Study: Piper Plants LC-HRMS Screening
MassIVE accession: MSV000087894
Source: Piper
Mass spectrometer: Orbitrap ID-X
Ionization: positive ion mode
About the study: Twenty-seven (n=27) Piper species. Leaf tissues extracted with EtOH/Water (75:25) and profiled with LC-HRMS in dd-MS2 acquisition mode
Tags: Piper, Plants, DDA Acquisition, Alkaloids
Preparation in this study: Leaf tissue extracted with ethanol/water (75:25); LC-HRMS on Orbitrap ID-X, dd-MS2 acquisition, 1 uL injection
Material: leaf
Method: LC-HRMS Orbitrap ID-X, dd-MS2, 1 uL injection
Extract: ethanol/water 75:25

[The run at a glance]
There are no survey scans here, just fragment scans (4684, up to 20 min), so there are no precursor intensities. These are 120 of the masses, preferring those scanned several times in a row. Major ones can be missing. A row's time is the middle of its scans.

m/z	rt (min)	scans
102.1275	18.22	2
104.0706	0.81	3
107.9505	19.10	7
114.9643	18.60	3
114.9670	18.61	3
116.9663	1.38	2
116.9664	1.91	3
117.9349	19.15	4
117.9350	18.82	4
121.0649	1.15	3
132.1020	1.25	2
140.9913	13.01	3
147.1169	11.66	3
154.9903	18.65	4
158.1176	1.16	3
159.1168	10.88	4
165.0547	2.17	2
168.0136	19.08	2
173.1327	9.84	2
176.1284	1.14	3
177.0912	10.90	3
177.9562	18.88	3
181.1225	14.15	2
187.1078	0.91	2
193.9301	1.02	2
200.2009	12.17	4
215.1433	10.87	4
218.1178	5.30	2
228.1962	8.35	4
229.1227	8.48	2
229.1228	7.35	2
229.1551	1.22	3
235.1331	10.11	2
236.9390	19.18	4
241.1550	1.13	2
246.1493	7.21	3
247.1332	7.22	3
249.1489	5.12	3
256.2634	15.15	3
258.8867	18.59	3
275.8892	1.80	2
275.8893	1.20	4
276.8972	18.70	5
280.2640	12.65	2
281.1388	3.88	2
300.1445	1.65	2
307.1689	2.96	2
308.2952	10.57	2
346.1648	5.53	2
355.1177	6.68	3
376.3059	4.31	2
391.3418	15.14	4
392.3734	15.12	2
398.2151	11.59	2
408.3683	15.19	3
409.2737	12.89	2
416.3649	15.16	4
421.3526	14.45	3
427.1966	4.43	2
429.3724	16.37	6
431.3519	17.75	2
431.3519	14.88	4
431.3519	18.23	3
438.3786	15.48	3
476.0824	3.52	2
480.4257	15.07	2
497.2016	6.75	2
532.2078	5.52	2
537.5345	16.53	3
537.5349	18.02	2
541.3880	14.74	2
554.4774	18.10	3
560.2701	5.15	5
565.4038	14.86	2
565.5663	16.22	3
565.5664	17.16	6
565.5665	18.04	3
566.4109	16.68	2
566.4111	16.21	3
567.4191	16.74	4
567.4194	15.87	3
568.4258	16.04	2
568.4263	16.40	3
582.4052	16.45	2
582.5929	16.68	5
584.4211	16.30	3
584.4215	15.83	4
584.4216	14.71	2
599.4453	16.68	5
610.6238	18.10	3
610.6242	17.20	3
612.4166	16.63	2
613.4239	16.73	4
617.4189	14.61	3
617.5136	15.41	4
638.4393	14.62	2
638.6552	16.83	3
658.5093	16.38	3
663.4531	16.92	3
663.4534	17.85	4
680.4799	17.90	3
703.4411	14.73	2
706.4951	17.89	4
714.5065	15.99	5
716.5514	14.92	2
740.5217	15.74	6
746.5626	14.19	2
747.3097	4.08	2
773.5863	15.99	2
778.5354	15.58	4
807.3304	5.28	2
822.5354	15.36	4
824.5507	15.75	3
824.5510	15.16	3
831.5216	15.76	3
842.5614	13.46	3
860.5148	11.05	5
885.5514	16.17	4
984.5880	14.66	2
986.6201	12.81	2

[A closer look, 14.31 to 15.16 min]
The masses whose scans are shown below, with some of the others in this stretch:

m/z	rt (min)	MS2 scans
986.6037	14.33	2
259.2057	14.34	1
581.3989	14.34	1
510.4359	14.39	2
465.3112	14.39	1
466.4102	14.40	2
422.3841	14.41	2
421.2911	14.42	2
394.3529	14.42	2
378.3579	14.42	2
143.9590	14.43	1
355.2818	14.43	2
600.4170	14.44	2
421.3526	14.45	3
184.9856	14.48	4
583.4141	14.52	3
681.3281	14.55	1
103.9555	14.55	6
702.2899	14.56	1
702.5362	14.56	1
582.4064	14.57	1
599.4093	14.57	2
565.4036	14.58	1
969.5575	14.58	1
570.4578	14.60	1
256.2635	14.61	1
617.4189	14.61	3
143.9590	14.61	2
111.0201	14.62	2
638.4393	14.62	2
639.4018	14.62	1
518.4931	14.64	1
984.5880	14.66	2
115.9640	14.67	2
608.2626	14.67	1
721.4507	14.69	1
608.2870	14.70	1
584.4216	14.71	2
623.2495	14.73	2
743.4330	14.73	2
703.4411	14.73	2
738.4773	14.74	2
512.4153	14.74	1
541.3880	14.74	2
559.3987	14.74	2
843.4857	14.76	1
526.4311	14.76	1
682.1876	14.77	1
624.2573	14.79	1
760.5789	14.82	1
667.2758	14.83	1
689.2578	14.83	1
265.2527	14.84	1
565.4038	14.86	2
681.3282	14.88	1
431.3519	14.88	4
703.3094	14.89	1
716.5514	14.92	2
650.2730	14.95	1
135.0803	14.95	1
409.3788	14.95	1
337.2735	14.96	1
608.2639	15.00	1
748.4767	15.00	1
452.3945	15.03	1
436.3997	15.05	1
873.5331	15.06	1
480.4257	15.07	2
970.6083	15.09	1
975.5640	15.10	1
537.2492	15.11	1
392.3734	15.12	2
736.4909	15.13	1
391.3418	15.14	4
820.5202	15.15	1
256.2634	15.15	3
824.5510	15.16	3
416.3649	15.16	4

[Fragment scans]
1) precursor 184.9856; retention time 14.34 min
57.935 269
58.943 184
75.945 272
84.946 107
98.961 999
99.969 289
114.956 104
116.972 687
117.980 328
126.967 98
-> Reads as inorganic or metal-containing ion.

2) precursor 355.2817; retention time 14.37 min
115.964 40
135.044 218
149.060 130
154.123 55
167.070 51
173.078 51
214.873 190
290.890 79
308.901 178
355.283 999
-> Ion formula probably C19H40NaO4+. This ion alone may not settle the call.

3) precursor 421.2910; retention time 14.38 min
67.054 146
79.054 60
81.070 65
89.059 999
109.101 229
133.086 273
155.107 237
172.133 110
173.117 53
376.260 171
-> Ranked ion formulas (unconfirmed): C20H41N2O7+ 0.52. If C20H41N2O7+: fragment formulas: 155.107 C9H15O2+, 133.086 C6H13O3+, 89.059 C4H9O2+.

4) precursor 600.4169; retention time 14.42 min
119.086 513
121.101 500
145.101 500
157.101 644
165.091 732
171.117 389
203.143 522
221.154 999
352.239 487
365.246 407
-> Ranked ion formulas (unconfirmed): C36H59NO4P+ 0.13. Small ions: 165.091 C10H13O2+, 157.101 C12H13+, 145.101 C11H13+, 121.101 C9H13+, 119.086 C9H11+.

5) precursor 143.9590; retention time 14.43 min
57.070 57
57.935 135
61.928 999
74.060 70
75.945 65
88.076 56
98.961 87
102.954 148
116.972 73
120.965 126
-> Reads as inorganic or metal-containing ion.

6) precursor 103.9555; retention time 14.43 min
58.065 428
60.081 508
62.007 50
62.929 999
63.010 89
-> No confident match or formula.

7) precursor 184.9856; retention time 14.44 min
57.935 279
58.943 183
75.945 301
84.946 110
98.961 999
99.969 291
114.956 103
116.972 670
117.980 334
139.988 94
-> Reads as inorganic or metal-containing ion.

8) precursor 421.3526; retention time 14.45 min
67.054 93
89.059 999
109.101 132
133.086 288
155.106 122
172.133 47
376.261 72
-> Peaks explained: 155.106 C9H15O2+, 109.101 C8H13+, 67.054 C5H7+. Likely formula C23H48O6 ([M+H]+, ion C23H49O6+).
Ranked candidates for C23H48O6 [M+H]+: 2-[2-[2-[2-(2-tridecoxyethoxy)ethoxy]ethoxy]ethoxy]ethanol, CCCCCCCCCCCCCOCCOCCOCCOCCOCCO 0.24; not listed 0.76

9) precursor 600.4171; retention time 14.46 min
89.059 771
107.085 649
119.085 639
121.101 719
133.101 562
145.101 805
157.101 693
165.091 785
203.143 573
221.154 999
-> Small ions: 165.091 C10H13O2+, 157.101 C12H13+, 145.101 C11H13+, 121.101 C9H13+, 89.059 C4H9O2+.

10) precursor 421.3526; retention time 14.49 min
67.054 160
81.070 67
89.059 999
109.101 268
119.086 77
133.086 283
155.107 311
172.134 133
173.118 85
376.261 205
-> Likely formula C23H48O6 ([M+H]+, ion C23H49O6+). Likely class: Organooxygen compounds.
Ranked candidates for C23H48O6 [M+H]+: 2-[2-[2-[2-(2-tridecoxyethoxy)ethoxy]ethoxy]ethoxy]ethanol, CCCCCCCCCCCCCOCCOCCOCCOCCOCCO 0.24; not listed 0.76

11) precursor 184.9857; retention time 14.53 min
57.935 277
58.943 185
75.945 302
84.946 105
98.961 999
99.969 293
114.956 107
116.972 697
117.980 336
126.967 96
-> Reads as inorganic or metal-containing ion.

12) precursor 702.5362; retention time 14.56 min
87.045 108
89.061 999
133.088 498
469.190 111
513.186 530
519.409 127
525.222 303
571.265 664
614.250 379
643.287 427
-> Ion formula probably C35H76NO12+. A better scan would help confirm this. Much of the strong signal is not assigned to this ion.

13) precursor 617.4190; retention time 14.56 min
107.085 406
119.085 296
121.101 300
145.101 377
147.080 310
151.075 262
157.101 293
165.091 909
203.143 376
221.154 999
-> Ion formula probably C40H57O5+. Likely class: Prenol lipids.

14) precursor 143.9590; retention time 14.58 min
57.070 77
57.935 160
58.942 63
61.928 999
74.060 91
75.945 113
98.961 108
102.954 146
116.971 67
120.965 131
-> Reads as inorganic or metal-containing ion.

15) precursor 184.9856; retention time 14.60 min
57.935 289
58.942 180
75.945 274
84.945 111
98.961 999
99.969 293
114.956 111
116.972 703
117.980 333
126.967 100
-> Reads as inorganic or metal-containing ion.

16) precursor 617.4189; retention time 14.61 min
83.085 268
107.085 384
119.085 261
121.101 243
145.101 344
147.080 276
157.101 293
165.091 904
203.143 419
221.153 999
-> Fragments: 221.153 C14H21O2+, 165.091 C10H13O2+. Ion formula probably C40H57O5+.

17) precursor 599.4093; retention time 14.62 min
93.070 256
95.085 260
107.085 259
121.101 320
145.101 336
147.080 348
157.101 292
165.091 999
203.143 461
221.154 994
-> Ion formula probably C40H55O4+.

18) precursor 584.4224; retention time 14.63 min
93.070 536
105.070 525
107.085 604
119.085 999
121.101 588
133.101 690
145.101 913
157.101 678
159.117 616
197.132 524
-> Ranked ion formulas (unconfirmed): C36H59NO3P+ 0.11. Small ions: 159.117 C12H15+, 157.101 C12H13+, 145.101 C11H13+, 133.101 C10H13+, 119.085 C9H11+.

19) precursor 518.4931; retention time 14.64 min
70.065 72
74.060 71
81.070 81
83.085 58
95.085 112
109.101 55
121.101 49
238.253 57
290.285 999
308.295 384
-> Assigned ions: 308.295 C20H38NO+, 290.285 C20H36N+, 95.085 C7H11+, 81.070 C6H9+. Composition C34H64NO2+; not identified further.

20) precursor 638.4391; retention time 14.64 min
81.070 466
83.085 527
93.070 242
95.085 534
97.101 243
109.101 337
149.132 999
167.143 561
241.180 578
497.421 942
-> Fragment formulas: 497.421 C30H57O5+, 149.132 C11H17+. A weak lead: PE 27:0;O, C32H64NO9P, [M+H]+.

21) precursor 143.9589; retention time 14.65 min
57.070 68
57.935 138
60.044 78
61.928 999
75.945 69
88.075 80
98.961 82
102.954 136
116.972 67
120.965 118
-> Reads as inorganic or metal-containing ion.

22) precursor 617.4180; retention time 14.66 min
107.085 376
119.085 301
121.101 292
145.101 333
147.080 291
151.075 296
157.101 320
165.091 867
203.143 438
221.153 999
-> Peaks explained: 221.153 C14H21O2+, 203.143 C14H19O+, 165.091 C10H13O2+, 107.085 C8H11+. Ion formula probably C40H57O5+. Likely class: Prenol lipids.

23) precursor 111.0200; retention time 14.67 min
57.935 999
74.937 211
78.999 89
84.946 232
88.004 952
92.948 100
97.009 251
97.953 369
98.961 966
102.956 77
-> Reads as inorganic or metal-containing ion.

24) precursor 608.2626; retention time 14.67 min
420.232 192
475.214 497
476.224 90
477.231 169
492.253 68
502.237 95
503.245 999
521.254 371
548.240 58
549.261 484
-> Ranked ion formulas (unconfirmed): C35H39NNaO7+ 0.08.

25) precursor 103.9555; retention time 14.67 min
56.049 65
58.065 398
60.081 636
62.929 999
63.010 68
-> Unassigned.

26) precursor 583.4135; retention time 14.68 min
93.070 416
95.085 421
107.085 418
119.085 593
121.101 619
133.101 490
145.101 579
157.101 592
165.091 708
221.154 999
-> Fragments: 221.154 C14H21O2+, 165.091 C10H13O2+, 121.101 C9H13+. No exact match. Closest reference: Antheraxanthin, CC(C=CC=C(C)C=CC1=C(C)CC(O)CC1(C)C)=CC=CC=C(C)C=CC=C(C)C=CC12OC1(C)CC(O)CC2(C)C ([M+H]+ 585.4302), shifted by -2.0157 (-H2). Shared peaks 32, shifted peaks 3. So [M+H]+ of C40H54O3. Treat the relationship as a lead only.

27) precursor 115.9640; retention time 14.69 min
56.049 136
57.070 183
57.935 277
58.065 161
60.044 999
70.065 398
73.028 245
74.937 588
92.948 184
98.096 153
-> Reads as nickel adduct ion (NiC2H4NO+). A better scan would help confirm this.

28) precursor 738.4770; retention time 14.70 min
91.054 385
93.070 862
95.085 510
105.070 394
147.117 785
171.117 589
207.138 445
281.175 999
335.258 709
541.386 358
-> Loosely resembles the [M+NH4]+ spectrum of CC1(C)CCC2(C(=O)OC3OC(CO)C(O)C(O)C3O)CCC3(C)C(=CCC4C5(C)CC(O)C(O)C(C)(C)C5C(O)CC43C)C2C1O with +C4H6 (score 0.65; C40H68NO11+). Ranked ion formulas (unconfirmed): C40H68NO11+ 0.20. Small ions: 171.117 C13H15+, 147.117 C11H15+, 105.070 C8H9+, 95.085 C7H11+, 93.070 C7H9+.

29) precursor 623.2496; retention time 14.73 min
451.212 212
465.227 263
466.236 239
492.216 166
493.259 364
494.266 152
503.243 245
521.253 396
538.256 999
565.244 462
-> Ranked ion formulas (unconfirmed): C34H39O11+ 0.74. Top candidate: [M+H]+ of C34H38O11. If C34H39O11+: fragments: 565.244 C32H37O9+, 521.253 C31H37O7+, 493.259 C30H37O6+, 465.227 C28H33O6+.

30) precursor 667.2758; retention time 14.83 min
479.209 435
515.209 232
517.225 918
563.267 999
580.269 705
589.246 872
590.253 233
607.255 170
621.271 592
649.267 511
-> Fragments: 621.271 C36H37N4O6+, 580.269 C36H38NO6+. Likely formula C37H38N4O8 ([M+H]+, ion C37H39N4O8+).
Ranked candidates for C37H38N4O8 [M+H]+: C=CC1=C(C)C2=NC1=CC1=NC(=C(CC)C1=CO)C=C1N=C3C(=C1C)C(=O)OC(O)(C(=O)OC)C3=C1NC(=C2)C(C)C1CCC(=O)OCC 0.17; not listed 0.83

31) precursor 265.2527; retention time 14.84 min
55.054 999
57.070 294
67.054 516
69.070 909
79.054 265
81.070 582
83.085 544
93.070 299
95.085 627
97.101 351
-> Fragment formulas: 95.085 C7H11+, 83.085 C6H11+, 81.070 C6H9+, 69.070 C5H9+, 67.054 C5H7+, 55.054 C4H7+. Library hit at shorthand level: FA 18:1 | C18H34O2 | [M+H-H2O]+.

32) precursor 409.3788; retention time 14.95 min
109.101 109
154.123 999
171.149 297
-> Fragments: 171.149 C9H19N2O+, 154.123 C9H16NO+, 109.101 C8H13+. Composition C25H49N2O2+; not identified further.

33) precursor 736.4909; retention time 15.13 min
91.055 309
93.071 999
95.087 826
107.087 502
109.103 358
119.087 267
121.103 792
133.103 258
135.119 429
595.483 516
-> Composition C41H71NO8P+; not identified further.

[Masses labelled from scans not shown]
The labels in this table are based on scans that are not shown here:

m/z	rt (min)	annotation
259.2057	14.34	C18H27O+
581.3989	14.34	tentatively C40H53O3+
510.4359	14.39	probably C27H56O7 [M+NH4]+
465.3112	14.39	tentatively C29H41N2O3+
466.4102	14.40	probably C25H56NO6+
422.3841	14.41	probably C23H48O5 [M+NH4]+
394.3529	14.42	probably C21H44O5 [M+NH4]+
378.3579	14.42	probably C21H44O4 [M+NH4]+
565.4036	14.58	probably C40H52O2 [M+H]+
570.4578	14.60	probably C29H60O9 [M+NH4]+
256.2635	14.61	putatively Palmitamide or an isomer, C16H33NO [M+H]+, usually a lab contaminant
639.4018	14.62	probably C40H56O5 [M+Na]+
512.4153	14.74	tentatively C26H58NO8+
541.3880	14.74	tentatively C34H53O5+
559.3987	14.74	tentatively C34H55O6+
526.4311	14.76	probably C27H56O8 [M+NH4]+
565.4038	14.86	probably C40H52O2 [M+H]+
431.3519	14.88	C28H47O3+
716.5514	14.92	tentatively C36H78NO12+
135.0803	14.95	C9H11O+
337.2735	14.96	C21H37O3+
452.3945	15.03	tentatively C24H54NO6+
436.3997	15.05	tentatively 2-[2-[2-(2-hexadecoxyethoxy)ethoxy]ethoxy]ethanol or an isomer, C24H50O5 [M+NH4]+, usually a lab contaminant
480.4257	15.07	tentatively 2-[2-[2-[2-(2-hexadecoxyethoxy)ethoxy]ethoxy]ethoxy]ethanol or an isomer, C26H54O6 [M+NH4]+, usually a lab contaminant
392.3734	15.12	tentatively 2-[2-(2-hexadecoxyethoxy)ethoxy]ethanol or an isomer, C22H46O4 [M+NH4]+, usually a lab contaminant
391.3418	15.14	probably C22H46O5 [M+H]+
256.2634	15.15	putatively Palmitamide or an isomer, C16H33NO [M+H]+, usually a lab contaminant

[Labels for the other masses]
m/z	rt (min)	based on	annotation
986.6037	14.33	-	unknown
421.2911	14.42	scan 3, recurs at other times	unknown (perhaps background, or a peak's tail)
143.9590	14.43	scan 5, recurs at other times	probably an inorganic or metal-containing ion (perhaps background, or a peak's tail)
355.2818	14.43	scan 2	tentatively C19H40NaO4+
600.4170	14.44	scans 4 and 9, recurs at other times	unknown (perhaps background, or a peak's tail)
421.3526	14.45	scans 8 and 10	probably C23H48O6 [M+H]+
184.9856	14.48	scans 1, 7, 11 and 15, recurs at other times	probably an inorganic or metal-containing ion (perhaps background, or a peak's tail)
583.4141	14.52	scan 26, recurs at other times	probably C40H54O3 [M+H]+ (perhaps background, or a peak's tail)
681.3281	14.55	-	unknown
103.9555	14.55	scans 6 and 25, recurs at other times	unknown (perhaps background, or a peak's tail)
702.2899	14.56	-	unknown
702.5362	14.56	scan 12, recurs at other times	tentatively C35H76NO12+ (the spectrum may be mixed) (perhaps background, or a peak's tail)
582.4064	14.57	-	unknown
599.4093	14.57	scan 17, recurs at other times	tentatively C40H55O4+ (perhaps background, or a peak's tail)
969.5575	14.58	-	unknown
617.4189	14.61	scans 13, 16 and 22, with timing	probably [M+H]+ of the molecule that gives 639.4018 (C40H56O5)
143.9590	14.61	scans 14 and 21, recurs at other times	probably an inorganic or metal-containing ion (perhaps background, or a peak's tail)
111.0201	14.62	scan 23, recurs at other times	probably an inorganic or metal-containing ion (perhaps background, or a peak's tail)
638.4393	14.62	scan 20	tentatively PE 27:0;O, C32H64NO9P [M+H]+
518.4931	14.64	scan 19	C34H64NO2+
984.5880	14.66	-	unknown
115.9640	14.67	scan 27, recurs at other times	probably a nickel adduct ion (perhaps background, or a peak's tail)
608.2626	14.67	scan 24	unknown
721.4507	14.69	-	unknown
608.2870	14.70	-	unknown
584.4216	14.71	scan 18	unknown
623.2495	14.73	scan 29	unknown
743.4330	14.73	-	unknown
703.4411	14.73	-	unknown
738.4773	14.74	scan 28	unknown
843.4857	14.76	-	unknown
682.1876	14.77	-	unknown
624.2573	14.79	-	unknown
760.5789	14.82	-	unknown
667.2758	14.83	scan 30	probably C37H38N4O8 [M+H]+
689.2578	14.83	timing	probably [M+Na]+ of the molecule that gives 667.2758 (C37H38N4O8)
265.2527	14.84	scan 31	putatively FA 18:1, C18H34O2 [M+H-H2O]+
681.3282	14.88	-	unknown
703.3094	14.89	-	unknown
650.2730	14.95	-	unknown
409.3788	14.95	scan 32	C25H49N2O2+
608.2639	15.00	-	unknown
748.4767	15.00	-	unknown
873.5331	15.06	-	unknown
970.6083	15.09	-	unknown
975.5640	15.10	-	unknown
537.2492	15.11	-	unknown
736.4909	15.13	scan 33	probably C41H71NO8P+
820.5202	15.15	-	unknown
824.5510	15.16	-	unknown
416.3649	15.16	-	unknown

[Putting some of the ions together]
- At 14.62 min, 2 masses probably come from one molecule, C40H56O5: 639.4018 [M+Na]+ and 617.4189 [M+H]+.
- At 14.83 min, 2 masses probably come from one molecule, C37H38N4O8: 667.2758 [M+H]+ and 689.2578 [M+Na]+.